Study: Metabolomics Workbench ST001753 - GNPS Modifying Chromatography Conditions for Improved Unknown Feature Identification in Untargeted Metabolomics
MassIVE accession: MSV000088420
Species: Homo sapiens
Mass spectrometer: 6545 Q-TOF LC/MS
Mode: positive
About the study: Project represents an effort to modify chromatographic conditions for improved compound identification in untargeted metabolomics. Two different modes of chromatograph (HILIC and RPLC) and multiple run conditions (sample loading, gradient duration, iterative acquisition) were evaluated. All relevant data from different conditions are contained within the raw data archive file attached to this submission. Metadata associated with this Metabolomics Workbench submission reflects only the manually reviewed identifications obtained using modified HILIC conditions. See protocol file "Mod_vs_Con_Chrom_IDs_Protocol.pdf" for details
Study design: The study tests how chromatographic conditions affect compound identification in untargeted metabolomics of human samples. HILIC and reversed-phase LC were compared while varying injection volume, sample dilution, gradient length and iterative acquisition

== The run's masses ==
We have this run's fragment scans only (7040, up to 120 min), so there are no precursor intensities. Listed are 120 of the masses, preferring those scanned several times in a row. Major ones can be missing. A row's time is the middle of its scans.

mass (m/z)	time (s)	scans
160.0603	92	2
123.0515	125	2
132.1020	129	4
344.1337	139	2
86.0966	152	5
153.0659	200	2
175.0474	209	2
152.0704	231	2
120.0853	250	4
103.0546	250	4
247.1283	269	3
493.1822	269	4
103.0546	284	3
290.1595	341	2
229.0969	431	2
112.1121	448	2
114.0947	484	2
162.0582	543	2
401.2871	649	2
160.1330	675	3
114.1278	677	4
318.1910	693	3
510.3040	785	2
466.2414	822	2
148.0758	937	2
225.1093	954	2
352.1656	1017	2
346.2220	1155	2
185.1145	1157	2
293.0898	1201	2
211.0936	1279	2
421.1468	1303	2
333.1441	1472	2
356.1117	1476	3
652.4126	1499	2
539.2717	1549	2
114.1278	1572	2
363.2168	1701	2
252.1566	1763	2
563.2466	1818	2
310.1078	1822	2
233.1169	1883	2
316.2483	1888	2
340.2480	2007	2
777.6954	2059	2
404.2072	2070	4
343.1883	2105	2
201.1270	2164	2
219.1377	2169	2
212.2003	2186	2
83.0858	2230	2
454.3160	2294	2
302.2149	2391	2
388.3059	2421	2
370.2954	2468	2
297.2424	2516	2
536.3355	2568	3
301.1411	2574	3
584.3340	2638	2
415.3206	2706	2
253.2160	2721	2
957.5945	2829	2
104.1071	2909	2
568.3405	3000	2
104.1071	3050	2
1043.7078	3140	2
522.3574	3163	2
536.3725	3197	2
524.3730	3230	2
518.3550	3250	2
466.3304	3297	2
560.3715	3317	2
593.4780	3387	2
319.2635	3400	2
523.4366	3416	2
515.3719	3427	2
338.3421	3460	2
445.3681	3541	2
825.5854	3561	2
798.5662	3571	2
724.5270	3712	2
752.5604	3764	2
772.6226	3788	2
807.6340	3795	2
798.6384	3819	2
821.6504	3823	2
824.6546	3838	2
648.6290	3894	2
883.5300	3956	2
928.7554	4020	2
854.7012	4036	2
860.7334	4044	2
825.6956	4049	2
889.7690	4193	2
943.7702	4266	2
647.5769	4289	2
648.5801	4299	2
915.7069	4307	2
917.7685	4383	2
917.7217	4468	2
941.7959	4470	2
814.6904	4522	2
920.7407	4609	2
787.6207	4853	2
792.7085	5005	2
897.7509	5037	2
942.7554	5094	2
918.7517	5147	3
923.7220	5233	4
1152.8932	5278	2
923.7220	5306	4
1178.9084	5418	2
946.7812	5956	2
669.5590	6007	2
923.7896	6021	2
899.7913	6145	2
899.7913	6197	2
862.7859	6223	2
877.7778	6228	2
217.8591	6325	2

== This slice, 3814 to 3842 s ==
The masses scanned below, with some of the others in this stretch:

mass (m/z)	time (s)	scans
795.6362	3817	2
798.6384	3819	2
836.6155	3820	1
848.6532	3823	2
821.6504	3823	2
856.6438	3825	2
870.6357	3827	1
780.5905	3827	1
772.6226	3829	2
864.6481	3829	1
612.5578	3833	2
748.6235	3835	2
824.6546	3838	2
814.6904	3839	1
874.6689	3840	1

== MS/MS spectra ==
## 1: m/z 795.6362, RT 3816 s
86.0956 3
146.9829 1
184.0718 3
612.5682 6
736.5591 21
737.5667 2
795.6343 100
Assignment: Likely formula C44H89N2O6P ([M+Na]+, ion C44H89N2NaO6P+). Estimated probability 0.94.

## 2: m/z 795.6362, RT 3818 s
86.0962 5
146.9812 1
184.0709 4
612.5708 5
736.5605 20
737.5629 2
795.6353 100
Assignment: Peaks explained: 736.5605 C41H80NNaO6P+, 612.5708 C41H74NO2+, 146.9812 C2H5NaO4P+, 86.0962 C5H12N+. Likely formula C44H89N2O6P ([M+Na]+, ion C44H89N2NaO6P+). Estimated probability 0.93. Likely class: Sphingolipids.

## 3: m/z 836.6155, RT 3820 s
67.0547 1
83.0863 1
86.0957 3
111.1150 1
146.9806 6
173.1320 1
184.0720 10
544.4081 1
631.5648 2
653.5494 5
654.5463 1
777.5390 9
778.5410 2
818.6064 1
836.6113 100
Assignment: Tentative composition C46H88NNaO8P+. Estimated probability 0.65. Likely class: Glycerophospholipids.

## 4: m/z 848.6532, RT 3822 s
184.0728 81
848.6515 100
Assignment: Likely formula C50H90NO7P ([M+H]+, ion C50H91NO7P+). Estimated probability 0.81.

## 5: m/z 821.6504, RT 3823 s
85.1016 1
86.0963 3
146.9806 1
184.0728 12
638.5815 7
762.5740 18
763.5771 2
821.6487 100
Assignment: Likely formula C46H91N2O6P ([M+Na]+, ion C46H91N2NaO6P+). Estimated probability 0.97. Likely class: Sphingolipids.

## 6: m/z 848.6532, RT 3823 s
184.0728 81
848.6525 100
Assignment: Likely formula C50H90NO7P ([M+H]+, ion C50H91NO7P+). Estimated probability 0.81.

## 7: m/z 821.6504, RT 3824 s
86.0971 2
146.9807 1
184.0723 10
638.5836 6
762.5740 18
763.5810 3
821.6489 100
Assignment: Fragment formulas: 762.5740 C43H82NNaO6P+, 86.0971 C5H12N+. Likely formula C46H91N2O6P ([M+Na]+, ion C46H91N2NaO6P+). Estimated probability 0.97.

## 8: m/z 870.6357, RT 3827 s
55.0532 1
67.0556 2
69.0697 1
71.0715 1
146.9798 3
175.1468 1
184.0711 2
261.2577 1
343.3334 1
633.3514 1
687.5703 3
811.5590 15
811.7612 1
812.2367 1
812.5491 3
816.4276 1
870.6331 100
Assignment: Elutes with scan 4, and together they fit one molecule, C50H90NO7P, as [M+H]+ there and [M+Na]+ here. Likely the lipid PC O-42:6 (C50H90NO7P, [M+Na]+). Another ion of the same compound would help confirm this. Estimated probability 0.74.

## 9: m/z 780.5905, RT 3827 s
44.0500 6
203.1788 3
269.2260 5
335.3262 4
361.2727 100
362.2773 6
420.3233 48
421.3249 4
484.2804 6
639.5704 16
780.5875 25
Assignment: Likely formula C45H82NO7P ([M+H]+, ion C45H83NO7P+). Estimated probability 0.97. Likely class: Glycerophospholipids.

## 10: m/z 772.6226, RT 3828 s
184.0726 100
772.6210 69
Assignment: Lipid PC O-36:2 (C44H86NO7P, [M+H]+); chains and positions are not fixed. Estimated probability 0.95.

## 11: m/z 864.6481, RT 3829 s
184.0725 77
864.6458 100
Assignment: Likely formula C50H90NO8P ([M+H]+, ion C50H91NO8P+). Estimated probability 1.00.

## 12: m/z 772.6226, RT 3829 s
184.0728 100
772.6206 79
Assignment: Lipid PC O-36:2 (C44H86NO7P, [M+H]+); chains and positions are not fixed. Estimated probability 0.95.

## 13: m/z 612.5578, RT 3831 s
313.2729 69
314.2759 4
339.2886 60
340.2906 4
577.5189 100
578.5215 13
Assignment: diacylglycerol; DG 16:0_18:1; C37H70O5; [M+NH4]+.

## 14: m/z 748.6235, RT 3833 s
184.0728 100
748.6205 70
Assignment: Lipid PC O-34:0 (C42H86NO7P, [M+H]+); chains and positions are not fixed. Estimated probability 0.99.

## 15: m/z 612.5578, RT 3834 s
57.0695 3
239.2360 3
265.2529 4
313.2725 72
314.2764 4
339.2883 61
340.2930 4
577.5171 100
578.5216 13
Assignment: Level 3: DG 16:0_18:1 | C37H70O5 | [M+NH4]+.

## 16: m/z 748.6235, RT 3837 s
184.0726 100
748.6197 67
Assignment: Likely the lipid PC O-34:0 (C42H86NO7P, [M+H]+). Estimated probability 0.82.

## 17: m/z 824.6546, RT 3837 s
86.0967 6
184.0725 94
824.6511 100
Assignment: Lipid PC O-40:4 (C48H90NO7P, [M+H]+); chains and positions are not fixed. Estimated probability 0.93.

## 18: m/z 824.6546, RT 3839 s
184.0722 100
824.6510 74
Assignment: Lipid PC O-40:4 (C48H90NO7P, [M+H]+); chains and positions are not fixed. Estimated probability 0.93.

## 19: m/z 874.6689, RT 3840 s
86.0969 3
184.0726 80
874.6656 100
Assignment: Likely formula C52H92NO7P ([M+H]+, ion C52H93NO7P+). Estimated probability 0.87. Likely class: Glycerophospholipids.

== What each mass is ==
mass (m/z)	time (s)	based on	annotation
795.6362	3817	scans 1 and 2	probably C44H89N2O6P [M+Na]+
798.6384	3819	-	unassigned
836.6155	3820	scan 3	tentatively C46H88NNaO8P+
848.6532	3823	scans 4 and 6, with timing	probably [M+H]+ of the molecule that gives 870.6357 (likely PC O-42:6)
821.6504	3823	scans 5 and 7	probably C46H91N2O6P [M+Na]+
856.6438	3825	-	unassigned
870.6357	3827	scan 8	likely PC O-42:6, C50H90NO7P [M+Na]+
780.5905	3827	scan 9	probably C45H82NO7P [M+H]+
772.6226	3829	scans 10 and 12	PC O-36:2, C44H86NO7P [M+H]+
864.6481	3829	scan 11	probably C50H90NO8P [M+H]+
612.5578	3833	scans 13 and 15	DG 16:0_18:1, C37H70O5 [M+NH4]+
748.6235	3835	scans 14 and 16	PC O-34:0, C42H86NO7P [M+H]+
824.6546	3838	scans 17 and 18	PC O-40:4, C48H90NO7P [M+H]+
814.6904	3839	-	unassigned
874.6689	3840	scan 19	probably C52H92NO7P [M+H]+

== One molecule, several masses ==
- At 3827 s, 2 masses probably come from one molecule, likely PC O-42:6 (C50H90NO7P): 870.6357 [M+Na]+ and 848.6532 [M+H]+.